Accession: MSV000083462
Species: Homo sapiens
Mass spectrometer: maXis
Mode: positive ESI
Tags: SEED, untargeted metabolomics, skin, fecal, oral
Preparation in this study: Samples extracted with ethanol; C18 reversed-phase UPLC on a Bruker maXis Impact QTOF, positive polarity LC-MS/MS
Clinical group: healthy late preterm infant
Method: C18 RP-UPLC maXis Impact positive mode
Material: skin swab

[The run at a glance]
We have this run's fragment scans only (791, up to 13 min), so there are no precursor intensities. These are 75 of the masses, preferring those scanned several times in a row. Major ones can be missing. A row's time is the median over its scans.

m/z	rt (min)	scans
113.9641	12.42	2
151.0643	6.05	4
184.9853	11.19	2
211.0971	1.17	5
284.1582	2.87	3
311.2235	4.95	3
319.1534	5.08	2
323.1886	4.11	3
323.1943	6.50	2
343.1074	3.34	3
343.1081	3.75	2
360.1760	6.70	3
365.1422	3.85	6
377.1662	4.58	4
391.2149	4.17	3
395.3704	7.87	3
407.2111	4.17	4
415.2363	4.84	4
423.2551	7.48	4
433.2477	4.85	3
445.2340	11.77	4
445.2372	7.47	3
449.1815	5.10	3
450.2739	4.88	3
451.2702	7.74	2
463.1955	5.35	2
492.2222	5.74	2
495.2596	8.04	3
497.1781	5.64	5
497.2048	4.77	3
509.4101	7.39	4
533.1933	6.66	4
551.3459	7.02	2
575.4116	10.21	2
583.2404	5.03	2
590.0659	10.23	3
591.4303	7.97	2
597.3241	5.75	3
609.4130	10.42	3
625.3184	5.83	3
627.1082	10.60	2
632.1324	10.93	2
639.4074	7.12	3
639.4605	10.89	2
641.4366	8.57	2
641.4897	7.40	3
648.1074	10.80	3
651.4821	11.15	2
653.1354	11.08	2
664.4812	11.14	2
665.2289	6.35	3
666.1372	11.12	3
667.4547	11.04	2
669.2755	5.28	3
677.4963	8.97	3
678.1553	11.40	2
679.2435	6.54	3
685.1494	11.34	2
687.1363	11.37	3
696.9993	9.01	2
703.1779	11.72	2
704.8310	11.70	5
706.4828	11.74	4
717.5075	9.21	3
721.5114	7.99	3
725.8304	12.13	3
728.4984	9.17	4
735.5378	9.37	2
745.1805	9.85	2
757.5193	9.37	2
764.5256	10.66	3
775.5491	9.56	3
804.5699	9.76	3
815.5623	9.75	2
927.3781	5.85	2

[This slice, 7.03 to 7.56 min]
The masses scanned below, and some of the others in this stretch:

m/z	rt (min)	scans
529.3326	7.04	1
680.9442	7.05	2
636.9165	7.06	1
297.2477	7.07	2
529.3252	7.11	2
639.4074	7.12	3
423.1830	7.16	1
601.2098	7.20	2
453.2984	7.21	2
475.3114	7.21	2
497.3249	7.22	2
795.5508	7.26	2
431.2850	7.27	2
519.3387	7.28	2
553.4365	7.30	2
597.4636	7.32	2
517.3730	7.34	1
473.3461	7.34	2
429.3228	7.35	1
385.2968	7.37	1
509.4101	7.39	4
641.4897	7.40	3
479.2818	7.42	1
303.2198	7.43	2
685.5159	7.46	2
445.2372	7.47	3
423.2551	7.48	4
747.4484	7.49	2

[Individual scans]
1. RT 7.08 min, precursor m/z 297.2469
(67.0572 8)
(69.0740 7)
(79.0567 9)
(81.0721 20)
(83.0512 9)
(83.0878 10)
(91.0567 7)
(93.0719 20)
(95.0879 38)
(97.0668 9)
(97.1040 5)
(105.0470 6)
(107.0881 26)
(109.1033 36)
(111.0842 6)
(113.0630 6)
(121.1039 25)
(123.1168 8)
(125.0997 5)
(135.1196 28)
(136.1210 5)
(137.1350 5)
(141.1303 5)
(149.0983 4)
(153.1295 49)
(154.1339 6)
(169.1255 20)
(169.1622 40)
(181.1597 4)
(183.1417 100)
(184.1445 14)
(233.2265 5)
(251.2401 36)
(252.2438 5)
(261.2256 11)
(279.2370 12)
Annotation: Precursor loses H2O to 279.2370, 2 H2O to 261.2256, CH2O2 to 251.2401. Small ions: 153.1295 C10H17O+, 97.0668 C6H9O+, 93.0719 C7H9+, 83.0512 C5H7O+. Formula: undetermined. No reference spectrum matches.

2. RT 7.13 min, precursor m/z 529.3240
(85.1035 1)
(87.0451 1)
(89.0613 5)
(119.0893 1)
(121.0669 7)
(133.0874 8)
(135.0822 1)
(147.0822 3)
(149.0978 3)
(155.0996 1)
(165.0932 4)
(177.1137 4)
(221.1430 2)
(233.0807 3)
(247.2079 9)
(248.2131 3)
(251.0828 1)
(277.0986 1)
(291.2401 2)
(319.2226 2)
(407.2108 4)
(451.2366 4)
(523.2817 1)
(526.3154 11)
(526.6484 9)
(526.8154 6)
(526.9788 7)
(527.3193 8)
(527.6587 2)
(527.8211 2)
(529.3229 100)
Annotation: The ion is C26H51NaO7P+. Another ion of the same compound would help confirm this.

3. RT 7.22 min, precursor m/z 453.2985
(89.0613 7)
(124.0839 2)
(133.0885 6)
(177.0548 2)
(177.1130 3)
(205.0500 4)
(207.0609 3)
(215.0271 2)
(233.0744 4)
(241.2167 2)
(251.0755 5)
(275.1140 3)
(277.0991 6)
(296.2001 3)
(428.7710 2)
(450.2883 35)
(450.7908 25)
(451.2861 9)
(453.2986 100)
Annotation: Tentative composition C27H42NaO4+. Another ion of the same compound would help confirm this.

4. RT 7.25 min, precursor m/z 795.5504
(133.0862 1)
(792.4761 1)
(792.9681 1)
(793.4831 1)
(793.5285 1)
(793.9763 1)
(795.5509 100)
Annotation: Tentative composition C39H80NaO14+. Another ion of the same compound would help confirm this.

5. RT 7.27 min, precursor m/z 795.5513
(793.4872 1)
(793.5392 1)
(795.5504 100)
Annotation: Tentative composition C39H80NaO14+. Another ion of the same compound would help confirm this.

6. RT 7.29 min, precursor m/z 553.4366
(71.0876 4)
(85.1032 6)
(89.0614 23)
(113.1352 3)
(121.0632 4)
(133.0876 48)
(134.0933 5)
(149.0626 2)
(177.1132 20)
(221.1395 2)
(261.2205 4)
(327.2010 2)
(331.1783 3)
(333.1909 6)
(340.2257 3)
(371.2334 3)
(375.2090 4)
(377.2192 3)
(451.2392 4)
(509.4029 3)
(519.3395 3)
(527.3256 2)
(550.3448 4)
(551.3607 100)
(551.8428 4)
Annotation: Tentative composition C29H61O9+. This scan alone may not settle the call.

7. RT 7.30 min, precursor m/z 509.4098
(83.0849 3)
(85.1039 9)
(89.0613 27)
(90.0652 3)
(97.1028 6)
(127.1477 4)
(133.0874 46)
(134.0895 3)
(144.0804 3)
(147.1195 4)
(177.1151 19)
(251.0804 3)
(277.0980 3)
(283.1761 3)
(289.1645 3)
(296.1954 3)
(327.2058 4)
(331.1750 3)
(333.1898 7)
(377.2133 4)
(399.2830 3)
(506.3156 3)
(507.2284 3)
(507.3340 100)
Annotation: Tentative composition C27H57O8+. This scan alone may not settle the call. Some main peaks are unassigned, so the spectrum may be mixed.

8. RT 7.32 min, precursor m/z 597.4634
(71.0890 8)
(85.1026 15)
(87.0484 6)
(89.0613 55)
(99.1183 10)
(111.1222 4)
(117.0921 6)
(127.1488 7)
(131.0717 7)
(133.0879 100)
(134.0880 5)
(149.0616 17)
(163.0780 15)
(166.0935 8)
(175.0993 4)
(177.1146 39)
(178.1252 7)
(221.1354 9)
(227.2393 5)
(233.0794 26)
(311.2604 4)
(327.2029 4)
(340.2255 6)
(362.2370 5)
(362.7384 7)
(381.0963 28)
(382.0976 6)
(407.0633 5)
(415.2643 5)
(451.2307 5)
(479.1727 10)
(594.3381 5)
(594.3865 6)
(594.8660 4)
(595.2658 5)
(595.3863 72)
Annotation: Likely formula C31H64O10 ([M+H]+, ion C31H65O10+). This scan alone may not settle the call.
Peak assignments: 327.2029 C14H31O8+ | 311.2604 C19H35O3+ | 227.2393 C15H31O+ | 221.1354 C17H17+ | 177.1146 C8H17O4+ | 149.0616 C9H9O2+ | 133.0879 C6H13O3+ | 131.0717 C6H11O3+ | 127.1488 C9H19+ | 117.0921 C6H13O2+ | 99.1183 C7H15+ | 89.0613 C4H9O2+ | 85.1026 C6H13+
Candidates for C31H64O10 [M+H]+, with the chance of each: 0.21 CCCCCCCCCCCCCOCCOCCOCCOCCOCCOCCOCCOCCOCCO | 0.03 CC(C)CCCCCCCCCCOCCOCCOCCOCCOCCOCCOCCOCCOCCO | 0.03 CCCCCCCCCCC(C)COCCOCCOCCOCCOCCOCCOCCOCCOCCO | 0.73 other

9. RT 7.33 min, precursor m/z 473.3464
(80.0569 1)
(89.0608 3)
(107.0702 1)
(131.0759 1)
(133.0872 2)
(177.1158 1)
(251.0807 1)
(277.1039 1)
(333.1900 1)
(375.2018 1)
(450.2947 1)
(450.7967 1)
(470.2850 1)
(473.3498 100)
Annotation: Tentative composition C24H50NaO7+. This scan alone may not settle the call.

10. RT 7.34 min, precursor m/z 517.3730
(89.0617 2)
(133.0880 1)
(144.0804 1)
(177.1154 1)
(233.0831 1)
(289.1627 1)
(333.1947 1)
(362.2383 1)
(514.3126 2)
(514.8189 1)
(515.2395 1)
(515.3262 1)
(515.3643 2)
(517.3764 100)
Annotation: Tentative composition C26H54NaO8+. This scan alone may not settle the call.

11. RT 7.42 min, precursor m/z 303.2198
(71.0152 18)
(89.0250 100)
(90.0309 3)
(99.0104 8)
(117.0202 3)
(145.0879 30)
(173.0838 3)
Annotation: Likely formula C16H30O5 ([M+H]+, ion C16H31O5+). This scan alone may not settle the call.
Peak assignments: 145.0879 C7H13O3+ | 89.0250 C3H5O3+
Candidates for C16H30O5 [M+H]+, with the chance of each: 0.42 dibutyl 2-butoxybutanedioate, CCCCOC(=O)CC(OCCCC)C(=O)OCCCC | 0.07 bis(2-methylpropyl) 2-(2-methylpropoxy)butanedioate, CC(C)COC(=O)CC(OCC(C)C)C(=O)OCC(C)C | 0.51 other

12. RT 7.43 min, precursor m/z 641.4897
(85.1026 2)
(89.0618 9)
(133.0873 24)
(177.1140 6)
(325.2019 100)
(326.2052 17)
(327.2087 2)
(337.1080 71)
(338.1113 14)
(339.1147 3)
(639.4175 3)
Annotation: Tentative composition C33H69O11+. This scan alone may not settle the call.
Peak assignments: 325.2019 C18H29O5+ | 177.1140 C8H17O4+ | 133.0873 C6H13O3+

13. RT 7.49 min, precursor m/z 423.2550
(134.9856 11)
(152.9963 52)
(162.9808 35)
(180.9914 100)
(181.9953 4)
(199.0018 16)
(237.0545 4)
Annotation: [M+H]+ of C20H39O7P; best candidate, uncertain: dibutyl 2-dibutoxyphosphorylbutanedioate, CCCCOC(=O)CC(C(=O)OCCCC)P(=O)(OCCCC)OCCCC. This scan alone may not settle the call.
Peak assignments: 237.0545 C8H14O6P+ | 180.9914 C4H6O6P+ | 162.9808 C4H4O5P+ | 152.9963 C3H6O5P+ | 134.9856 C3H4O4P+
Candidates for C20H39O7P [M+H]+, with the chance of each: 0.55 dibutyl 2-dibutoxyphosphorylbutanedioate, CCCCOC(=O)CC(C(=O)OCCCC)P(=O)(OCCCC)OCCCC | 0.45 other

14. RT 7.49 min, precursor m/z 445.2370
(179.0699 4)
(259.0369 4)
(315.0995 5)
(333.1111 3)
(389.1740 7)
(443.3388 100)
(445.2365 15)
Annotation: Comes out with scan 13, and the two masses fit one molecule, C20H39O7P, as [M+H]+ there and [M+Na]+ here. That would make the ion C20H39NaO7P+.

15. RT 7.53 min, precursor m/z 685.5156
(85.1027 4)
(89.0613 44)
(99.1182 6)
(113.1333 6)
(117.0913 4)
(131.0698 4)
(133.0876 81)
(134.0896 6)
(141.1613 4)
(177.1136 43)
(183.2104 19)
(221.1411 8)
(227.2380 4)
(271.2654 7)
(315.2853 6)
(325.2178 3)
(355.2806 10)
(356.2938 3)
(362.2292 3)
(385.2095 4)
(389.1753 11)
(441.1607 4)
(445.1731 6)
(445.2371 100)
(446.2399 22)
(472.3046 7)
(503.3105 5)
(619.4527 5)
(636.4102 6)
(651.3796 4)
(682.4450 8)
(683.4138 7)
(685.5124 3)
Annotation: Likely formula C35H72O12 ([M+H]+, ion C35H73O12+). This scan alone may not settle the call.
Peak assignments: 685.5124 C35H73O12+ precursor | 503.3105 C22H47O12+ | 271.2654 C17H35O2+ | 221.1411 C10H21O5+ | 183.2104 C13H27+ | 177.1136 C8H17O4+ | 133.0876 C6H13O3+ | 131.0698 C6H11O3+ | 117.0913 C6H13O2+ | 113.1333 C8H17+ | 99.1182 C7H15+ | 89.0613 C4H9O2+ | 85.1027 C6H13+
Candidates for C35H72O12 [M+H]+, with the chance of each: 0.27 CCCCCCCCCCCCCOCCOCCOCCOCCOCCOCCOCCOCCOCCOCCOCCO | 0.03 CC(C)CCCCCCCCCCOCCOCCOCCOCCOCCOCCOCCOCCOCCOCCOCCO | 0.70 other

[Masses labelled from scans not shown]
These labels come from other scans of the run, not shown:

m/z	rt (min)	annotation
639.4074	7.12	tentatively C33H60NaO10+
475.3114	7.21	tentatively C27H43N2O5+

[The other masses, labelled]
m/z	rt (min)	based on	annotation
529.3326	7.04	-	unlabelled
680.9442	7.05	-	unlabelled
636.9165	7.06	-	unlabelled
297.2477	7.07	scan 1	unlabelled
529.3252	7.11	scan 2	probably C26H51NaO7P+
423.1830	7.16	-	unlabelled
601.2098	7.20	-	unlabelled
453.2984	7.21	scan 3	tentatively C27H42NaO4+, in a PEG-type series, so probably a contaminant
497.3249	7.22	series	likely a PEG-type polymer or detergent, in a series with steps of C2H4O
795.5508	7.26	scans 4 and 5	tentatively C39H80NaO14+
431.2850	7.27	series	likely a PEG-type polymer or detergent, in a series with steps of C2H4O
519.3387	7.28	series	likely a PEG-type polymer or detergent, in a series with steps of C2H4O
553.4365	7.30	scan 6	tentatively C29H61O9+, in a PEG-type series, so probably a contaminant
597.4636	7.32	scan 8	probably C31H64O10 [M+H]+, in a PEG-type series, so probably a contaminant
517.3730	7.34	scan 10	tentatively C26H54NaO8+
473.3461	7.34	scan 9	tentatively C24H50NaO7+
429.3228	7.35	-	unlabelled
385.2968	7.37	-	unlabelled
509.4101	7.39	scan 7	tentatively C27H57O8+ (the spectrum may be mixed), in a PEG-type series, so probably a contaminant
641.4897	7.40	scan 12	tentatively C33H69O11+, in a PEG-type series, so probably a contaminant
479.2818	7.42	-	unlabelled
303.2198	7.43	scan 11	probably C16H30O5 [M+H]+
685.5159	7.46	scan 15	probably C35H72O12 [M+H]+, in a PEG-type series, so probably a contaminant
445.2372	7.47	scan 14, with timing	probably [M+Na]+ of the molecule that gives 423.2551 (tentatively dibutyl 2-dibutoxyphosphorylbutanedioate), usually a lab contaminant
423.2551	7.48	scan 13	tentatively dibutyl 2-dibutoxyphosphorylbutanedioate, C20H39O7P [M+H]+, usually a lab contaminant
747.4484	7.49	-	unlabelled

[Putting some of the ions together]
- At 7.48 min, 2 masses probably come from one molecule, tentatively dibutyl 2-dibutoxyphosphorylbutanedioate (C20H39O7P), usually a lab contaminant: 423.2551 [M+H]+ and 445.2372 [M+Na]+.